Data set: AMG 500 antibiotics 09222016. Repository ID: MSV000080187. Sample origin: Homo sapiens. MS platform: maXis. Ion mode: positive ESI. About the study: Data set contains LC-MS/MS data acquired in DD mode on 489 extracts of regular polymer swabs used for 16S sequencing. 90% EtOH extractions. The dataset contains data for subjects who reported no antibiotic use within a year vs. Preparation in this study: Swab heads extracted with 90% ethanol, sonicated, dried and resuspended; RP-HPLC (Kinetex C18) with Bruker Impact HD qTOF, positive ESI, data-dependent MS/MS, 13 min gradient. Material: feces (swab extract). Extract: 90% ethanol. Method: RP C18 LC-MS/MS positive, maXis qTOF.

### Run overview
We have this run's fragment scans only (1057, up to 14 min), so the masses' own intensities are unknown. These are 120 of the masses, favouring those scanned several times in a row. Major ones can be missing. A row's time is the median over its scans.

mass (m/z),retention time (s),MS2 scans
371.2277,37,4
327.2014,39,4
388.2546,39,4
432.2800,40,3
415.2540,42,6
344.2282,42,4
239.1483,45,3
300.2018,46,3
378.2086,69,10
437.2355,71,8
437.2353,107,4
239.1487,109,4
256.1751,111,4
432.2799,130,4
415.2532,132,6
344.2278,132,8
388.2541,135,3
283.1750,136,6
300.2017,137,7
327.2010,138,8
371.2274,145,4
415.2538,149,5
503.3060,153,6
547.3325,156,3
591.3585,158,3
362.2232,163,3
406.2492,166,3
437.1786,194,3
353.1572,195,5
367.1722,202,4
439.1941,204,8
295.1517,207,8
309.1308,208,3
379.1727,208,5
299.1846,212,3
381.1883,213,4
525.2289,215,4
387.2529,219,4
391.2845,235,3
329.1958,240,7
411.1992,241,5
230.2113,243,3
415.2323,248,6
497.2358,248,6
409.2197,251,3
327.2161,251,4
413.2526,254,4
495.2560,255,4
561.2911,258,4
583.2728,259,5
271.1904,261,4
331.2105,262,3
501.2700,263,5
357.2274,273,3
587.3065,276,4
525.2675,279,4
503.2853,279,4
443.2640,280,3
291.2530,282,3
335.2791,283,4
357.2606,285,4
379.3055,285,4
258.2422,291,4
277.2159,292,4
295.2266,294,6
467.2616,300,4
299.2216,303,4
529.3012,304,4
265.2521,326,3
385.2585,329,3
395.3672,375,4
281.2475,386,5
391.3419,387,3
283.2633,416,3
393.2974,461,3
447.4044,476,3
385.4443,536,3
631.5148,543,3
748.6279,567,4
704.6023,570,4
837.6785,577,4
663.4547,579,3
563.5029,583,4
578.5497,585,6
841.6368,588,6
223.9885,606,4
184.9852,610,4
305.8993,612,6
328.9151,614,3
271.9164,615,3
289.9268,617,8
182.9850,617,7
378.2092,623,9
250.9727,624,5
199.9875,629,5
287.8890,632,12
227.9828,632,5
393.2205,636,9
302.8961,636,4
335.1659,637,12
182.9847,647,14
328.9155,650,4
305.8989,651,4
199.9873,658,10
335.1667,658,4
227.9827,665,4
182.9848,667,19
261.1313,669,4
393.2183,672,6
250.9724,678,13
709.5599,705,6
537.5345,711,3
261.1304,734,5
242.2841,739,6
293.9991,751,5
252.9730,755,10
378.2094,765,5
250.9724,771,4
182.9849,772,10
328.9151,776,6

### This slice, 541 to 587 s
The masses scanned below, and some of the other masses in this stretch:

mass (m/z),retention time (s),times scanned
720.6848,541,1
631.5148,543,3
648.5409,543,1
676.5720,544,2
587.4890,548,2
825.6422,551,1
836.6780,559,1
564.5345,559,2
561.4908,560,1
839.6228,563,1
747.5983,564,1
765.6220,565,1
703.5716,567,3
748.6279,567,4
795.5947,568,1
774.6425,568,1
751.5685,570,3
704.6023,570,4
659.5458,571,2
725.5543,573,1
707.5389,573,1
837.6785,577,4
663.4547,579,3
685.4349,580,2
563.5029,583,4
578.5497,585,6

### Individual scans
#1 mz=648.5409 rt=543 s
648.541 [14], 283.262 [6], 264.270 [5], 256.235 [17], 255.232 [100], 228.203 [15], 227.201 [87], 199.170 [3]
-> Tentative formulas, best first: C36H74NO8+, score 0.58. The first would be C36H70O8 as [M+NH4]+. If C36H74NO8+: fragments: 283.262 C18H35O2+, 255.232 C16H31O2+, 227.201 C14H27O2+. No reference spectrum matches.

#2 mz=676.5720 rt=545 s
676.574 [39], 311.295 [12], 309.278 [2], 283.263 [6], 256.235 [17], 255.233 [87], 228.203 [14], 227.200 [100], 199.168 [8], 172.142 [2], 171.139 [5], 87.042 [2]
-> Tentative composition C38H78NO8+. A better scan would help confirm this.

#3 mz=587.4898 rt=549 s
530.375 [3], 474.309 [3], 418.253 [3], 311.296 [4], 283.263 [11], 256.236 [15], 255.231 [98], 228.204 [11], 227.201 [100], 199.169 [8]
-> Ion C34H67O7+, likely [M+H]+ of C34H66O7; structure open. (p = 0.89).
Possible structures for C34H66O7 [M+H]+ (probability): CCCCCCCCCCCCCC(=O)OCCOCCOCCOCCOC(=O)CCCCCCCCCCC (in silico) (0.21); other (0.79)
Fragment ions: 283.263 = C18H35O2+; 255.231 = C16H31O2+; 227.201 = C14H27O2+; 199.169 = C12H23O2+

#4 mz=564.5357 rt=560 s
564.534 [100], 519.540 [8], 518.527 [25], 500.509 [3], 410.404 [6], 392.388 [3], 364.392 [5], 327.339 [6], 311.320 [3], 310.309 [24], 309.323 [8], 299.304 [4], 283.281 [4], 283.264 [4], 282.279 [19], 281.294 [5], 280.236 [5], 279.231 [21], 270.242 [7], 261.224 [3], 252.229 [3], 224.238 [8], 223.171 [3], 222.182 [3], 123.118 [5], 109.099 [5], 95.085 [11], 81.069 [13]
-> Tentative composition C36H70NO3+. (p = 0.57).
Fragment ions: 564.534 = C36H70NO3+ precursor; 518.527 = C35H68NO+ (loss of CH2O2); 392.388 = C26H50NO+; 364.392 = C25H50N+; 310.309 = C20H40NO+; 282.279 = C18H36NO+; 279.231 = C18H31O2+; 270.242 = C16H32NO2+; 95.085 = C7H11+; 81.069 = C6H9+

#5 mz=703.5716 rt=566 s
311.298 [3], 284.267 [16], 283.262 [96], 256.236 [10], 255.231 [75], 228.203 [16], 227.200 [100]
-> Likely CCCCCCCCCCCCCCCC(=O)OCCOCCOCCOCCOCCOCCOC(=O)CCCCCCCCCCC or a close isomer (C40H78O9, [M+H]+). (p = 0.72).
Fragment ions: 283.262 = C18H35O2+; 255.231 = C16H31O2+; 227.200 = C14H27O2+

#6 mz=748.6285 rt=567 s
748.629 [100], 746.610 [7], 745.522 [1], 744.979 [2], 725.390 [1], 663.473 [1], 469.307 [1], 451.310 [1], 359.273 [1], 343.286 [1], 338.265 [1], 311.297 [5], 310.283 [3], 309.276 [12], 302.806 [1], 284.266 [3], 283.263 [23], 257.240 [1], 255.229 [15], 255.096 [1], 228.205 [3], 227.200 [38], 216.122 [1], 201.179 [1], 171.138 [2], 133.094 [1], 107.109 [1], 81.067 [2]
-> Likely CCCCCCCCCCCCCCCCCC(=O)OCCOCCOCCOCCOCCOCCOC(=O)CCCCCCCCCCC or a close isomer (C42H82O9, [M+NH4]+). (p = 0.70).
Fragment ions: 748.629 = C42H86NO9+ precursor; 309.276 = C20H37O2+; 283.263 = C18H35O2+; 255.229 = C16H31O2+; 227.200 = C14H27O2+

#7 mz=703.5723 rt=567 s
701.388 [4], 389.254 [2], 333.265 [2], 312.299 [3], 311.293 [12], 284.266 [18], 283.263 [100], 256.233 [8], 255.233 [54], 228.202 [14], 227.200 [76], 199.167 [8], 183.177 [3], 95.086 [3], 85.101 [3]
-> Likely CCCCCCCCCCCCCCCC(=O)OCCOCCOCCOCCOCCOCCOC(=O)CCCCCCCCCCC or a close isomer (C40H78O9, [M+H]+). (p = 0.71).
Fragment ions: 311.293 = C20H39O2+; 283.263 = C18H35O2+; 227.200 = C14H27O2+; 199.167 = C12H23O2+

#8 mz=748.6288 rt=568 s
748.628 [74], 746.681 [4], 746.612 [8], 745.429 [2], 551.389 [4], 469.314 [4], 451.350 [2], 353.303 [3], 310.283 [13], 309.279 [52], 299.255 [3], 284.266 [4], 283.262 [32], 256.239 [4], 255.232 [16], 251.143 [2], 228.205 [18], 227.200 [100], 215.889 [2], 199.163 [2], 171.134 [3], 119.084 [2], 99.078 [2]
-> Likely CCCCCCCCCCCCCCCCCC(=O)OCCOCCOCCOCCOCCOCCOC(=O)CCCCCCCCCCC or a close isomer (C42H82O9, [M+NH4]+). (p = 0.71).
Fragment ions: 748.628 = C42H86NO9+ precursor; 309.279 = C20H37O2+; 283.262 = C18H35O2+; 227.200 = C14H27O2+

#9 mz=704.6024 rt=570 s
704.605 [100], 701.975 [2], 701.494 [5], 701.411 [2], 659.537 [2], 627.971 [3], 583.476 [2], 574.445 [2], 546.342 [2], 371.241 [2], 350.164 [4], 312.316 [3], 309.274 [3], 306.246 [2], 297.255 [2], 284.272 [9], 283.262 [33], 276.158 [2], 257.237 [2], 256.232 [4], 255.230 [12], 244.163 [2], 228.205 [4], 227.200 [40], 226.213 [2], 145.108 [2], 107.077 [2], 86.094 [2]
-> Tentative composition C40H82NO8+. A better scan would help confirm this. (p = 0.80).
Fragment ions: 704.605 = C40H82NO8+ precursor; 371.241 = C20H35O6+; 297.255 = C22H33+; 283.262 = C18H35O2+; 276.158 = C16H22NO3+; 255.230 = C16H31O2+; 227.200 = C14H27O2+

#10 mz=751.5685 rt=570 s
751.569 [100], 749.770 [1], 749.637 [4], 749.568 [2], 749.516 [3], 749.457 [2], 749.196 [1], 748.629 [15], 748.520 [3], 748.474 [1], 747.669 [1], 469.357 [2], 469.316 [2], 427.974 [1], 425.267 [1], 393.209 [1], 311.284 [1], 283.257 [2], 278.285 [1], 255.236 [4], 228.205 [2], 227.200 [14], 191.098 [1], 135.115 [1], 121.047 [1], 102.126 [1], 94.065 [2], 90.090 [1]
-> Low-mass fragments fit 94.065 C6H8N+. No formula scored well. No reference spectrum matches.

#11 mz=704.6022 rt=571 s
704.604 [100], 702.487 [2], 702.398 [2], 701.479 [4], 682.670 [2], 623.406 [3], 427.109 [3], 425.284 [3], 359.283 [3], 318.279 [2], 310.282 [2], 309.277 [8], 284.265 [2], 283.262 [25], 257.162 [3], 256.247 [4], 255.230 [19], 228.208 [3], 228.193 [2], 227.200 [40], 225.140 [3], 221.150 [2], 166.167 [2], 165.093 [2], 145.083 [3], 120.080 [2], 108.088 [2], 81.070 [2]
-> Tentative composition C40H82NO8+. A better scan would help confirm this. (p = 0.80).
Fragment ions: 704.604 = C40H82NO8+ precursor; 318.279 = C21H36NO+; 309.277 = C20H37O2+; 283.262 = C18H35O2+; 255.230 = C16H31O2+; 227.200 = C14H27O2+; 81.070 = C6H9+

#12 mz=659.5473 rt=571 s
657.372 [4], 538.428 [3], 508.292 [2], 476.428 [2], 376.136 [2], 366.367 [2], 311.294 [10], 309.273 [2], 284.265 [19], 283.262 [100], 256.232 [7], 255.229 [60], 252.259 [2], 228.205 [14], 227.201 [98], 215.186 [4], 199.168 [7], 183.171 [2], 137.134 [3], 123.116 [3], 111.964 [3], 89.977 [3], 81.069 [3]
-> Likely CCCCCCCCCCCCCCCC(=O)OCCOCCOCCOCCOCCOC(=O)CCCCCCCCCCC or a close isomer (C38H74O8, [M+H]+). (p = 0.71).
Fragment ions: 311.294 = C20H39O2+; 283.262 = C18H35O2+; 255.229 = C16H31O2+; 227.201 = C14H27O2+; 199.168 = C12H23O2+

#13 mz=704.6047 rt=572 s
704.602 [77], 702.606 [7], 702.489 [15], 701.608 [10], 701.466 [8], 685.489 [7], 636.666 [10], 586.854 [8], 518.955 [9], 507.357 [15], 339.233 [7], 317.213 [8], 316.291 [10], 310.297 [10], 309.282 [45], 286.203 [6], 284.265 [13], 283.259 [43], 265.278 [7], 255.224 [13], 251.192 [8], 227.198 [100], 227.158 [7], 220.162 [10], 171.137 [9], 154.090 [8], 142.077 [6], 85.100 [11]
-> Tentative composition C40H82NO8+.

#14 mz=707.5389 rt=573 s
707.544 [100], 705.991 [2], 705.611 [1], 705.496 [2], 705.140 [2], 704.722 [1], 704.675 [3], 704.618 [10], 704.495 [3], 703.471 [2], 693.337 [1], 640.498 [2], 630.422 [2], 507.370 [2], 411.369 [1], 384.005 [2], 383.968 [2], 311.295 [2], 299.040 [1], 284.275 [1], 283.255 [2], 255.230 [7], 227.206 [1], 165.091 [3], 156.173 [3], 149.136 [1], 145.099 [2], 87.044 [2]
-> Low-mass fragments fit 165.091 C10H13O2+, 156.173 C10H22N+, 87.044 C4H7O2+. No formula scored well. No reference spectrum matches.

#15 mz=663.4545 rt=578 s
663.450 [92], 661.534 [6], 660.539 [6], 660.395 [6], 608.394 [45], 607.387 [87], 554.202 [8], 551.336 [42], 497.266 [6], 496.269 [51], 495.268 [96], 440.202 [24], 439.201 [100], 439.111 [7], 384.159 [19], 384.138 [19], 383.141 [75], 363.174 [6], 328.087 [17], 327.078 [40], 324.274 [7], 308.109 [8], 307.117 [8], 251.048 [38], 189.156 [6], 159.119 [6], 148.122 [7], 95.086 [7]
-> [M+H]+ of C42H63O4P, probably Tris(2,4-di-tert-butylphenyl)phosphate, CC(C)(C)c1ccc(OP(=O)(Oc2ccc(C(C)(C)C)cc2C(C)(C)C)Oc2ccc(C(C)(C)C)cc2C(C)(C)C)c(C(C)(C)C)c1. (p = 0.79). Likely class: Organic phosphoric acids and derivatives.
Possible structures for C42H63O4P [M+H]+ (probability): Tris(2,4-di-tert-butylphenyl)phosphate, CC(C)(C)c1ccc(OP(=O)(Oc2ccc(C(C)(C)C)cc2C(C)(C)C)Oc2ccc(C(C)(C)C)cc2C(C)(C)C)c(C(C)(C)C)c1 (0.79); other (0.21)
Fragment ions: 663.450 = C42H64O4P+ precursor; 608.394 = C38H57O4P+•; 607.387 = C38H56O4P+ (loss of C4H8); 496.269 = C30H41O4P+•; 439.201 = C26H32O4P+; 383.141 = C22H24O4P+; 363.174 = C27H23O+; 95.086 = C7H11+

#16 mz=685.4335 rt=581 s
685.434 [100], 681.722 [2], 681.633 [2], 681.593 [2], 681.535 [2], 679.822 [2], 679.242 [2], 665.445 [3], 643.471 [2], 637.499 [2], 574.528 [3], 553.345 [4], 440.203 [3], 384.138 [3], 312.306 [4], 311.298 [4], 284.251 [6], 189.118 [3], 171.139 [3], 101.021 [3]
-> Appears at about the same time as scan 15, and together they fit one molecule, C42H63O4P, as [M+H]+ there and [M+Na]+ here. So this ion is probably C42H63NaO4P+.

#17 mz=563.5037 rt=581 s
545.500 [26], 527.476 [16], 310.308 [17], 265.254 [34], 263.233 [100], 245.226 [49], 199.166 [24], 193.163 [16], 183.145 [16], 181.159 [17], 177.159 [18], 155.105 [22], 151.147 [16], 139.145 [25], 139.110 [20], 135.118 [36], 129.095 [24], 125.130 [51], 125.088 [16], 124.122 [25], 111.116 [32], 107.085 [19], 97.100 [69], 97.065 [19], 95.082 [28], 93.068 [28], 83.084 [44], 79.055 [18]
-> Tentative composition C36H67O4+. A better scan would help confirm this. Some main peaks are unassigned, so the spectrum may be mixed.

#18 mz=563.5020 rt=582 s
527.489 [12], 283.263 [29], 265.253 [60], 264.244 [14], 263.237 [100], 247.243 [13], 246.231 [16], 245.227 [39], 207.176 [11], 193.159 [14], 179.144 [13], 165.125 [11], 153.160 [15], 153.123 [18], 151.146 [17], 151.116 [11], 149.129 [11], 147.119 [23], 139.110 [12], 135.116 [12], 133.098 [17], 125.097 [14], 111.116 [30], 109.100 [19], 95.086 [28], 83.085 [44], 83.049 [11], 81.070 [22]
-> Tentative composition C36H67O4+. A better scan would help confirm this.

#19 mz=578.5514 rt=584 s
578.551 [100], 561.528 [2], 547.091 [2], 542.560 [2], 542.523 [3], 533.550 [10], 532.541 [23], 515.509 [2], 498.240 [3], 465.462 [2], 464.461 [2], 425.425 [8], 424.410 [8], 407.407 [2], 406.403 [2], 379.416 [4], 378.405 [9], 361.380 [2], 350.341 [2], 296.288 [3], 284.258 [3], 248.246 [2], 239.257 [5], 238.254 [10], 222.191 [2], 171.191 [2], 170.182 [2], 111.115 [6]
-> Tentative composition C37H72NO3+. (p = 0.57).
Fragment ions: 578.551 = C37H72NO3+ precursor; 542.523 = C37H68NO+ (loss of 2 H2O); 532.541 = C36H70NO+ (loss of CH2O2); 465.462 = C31H61O2+; 424.410 = C27H54NO2+; 406.403 = C27H52NO+; 378.405 = C26H52N+; 361.380 = C26H49+; 350.341 = C23H44NO+; 284.258 = C17H34NO2+

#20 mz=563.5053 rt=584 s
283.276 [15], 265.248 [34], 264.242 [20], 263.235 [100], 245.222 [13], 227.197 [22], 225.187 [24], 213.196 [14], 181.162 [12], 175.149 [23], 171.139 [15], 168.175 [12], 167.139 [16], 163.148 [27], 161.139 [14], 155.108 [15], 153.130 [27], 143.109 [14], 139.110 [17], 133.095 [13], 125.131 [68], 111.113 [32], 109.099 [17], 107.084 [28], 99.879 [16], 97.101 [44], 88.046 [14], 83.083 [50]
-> Tentative composition C36H67O4+. Some main peaks are unassigned, so the spectrum may be mixed.

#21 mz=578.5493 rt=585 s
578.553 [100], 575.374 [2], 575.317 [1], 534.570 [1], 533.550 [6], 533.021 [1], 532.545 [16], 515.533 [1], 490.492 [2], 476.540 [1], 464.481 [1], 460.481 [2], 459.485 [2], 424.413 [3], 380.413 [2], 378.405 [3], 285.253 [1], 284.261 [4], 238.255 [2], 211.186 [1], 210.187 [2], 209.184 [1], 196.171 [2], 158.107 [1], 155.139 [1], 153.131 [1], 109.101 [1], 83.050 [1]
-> Low-mass fragments fit 109.101 C8H13+. Tentative formulas, best first: C37H72NO3+, score 0.25. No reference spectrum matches.

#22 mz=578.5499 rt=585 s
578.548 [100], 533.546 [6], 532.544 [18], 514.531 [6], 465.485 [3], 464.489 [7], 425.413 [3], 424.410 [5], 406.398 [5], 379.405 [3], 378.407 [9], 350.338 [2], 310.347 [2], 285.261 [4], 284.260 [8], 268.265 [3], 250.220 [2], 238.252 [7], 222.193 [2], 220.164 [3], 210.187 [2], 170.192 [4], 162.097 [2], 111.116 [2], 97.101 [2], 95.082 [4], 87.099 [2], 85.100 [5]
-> Precursor loses CH2O2 to 532.544, CH2O2 + H2O to 514.531. Low-mass fragments fit 111.116 C8H15+, 97.101 C7H13+, 85.100 C6H13+. No formula scored well. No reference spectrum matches.

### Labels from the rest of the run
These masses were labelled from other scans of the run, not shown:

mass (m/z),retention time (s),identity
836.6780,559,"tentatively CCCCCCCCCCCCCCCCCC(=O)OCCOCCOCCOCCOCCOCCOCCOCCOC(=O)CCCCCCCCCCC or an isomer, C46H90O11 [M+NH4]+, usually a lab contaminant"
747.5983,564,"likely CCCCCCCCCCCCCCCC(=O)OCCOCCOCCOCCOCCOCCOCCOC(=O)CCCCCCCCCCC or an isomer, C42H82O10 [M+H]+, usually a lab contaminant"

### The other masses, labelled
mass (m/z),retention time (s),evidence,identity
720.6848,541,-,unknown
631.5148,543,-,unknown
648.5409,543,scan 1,unknown
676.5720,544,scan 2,tentatively C38H78NO8+
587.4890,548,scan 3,probably C34H66O7 [M+H]+
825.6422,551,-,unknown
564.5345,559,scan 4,tentatively C36H70NO3+
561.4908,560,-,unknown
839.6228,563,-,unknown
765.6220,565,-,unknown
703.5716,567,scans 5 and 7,"likely CCCCCCCCCCCCCCCC(=O)OCCOCCOCCOCCOCCOCCOC(=O)CCCCCCCCCCC or an isomer, C40H78O9 [M+H]+, usually a lab contaminant"
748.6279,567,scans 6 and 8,"likely CCCCCCCCCCCCCCCCCC(=O)OCCOCCOCCOCCOCCOCCOC(=O)CCCCCCCCCCC or an isomer, C42H82O9 [M+NH4]+, usually a lab contaminant"
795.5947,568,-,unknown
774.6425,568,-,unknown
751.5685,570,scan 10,unknown
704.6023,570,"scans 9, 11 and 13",tentatively C40H82NO8+
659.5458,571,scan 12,"likely CCCCCCCCCCCCCCCC(=O)OCCOCCOCCOCCOCCOC(=O)CCCCCCCCCCC or an isomer, C38H74O8 [M+H]+, usually a lab contaminant"
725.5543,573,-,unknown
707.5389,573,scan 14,unknown
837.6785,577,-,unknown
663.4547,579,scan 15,"likely Tris(2,4-di-tert-butylphenyl)phosphate, C42H63O4P [M+H]+, usually a lab contaminant"
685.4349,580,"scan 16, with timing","probably [M+Na]+ of the molecule that gives 663.4547 (likely Tris(2,4-di-tert-butylphenyl)phosphate), usually a lab contaminant"
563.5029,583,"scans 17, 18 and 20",tentatively C36H67O4+ (the spectrum may be mixed)
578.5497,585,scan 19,tentatively C37H72NO3+

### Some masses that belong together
- At 579 s, 2 masses probably come from one molecule, likely Tris(2,4-di-tert-butylphenyl)phosphate (C42H63O4P), usually a lab contaminant: 663.4547 [M+H]+ and 685.4349 [M+Na]+.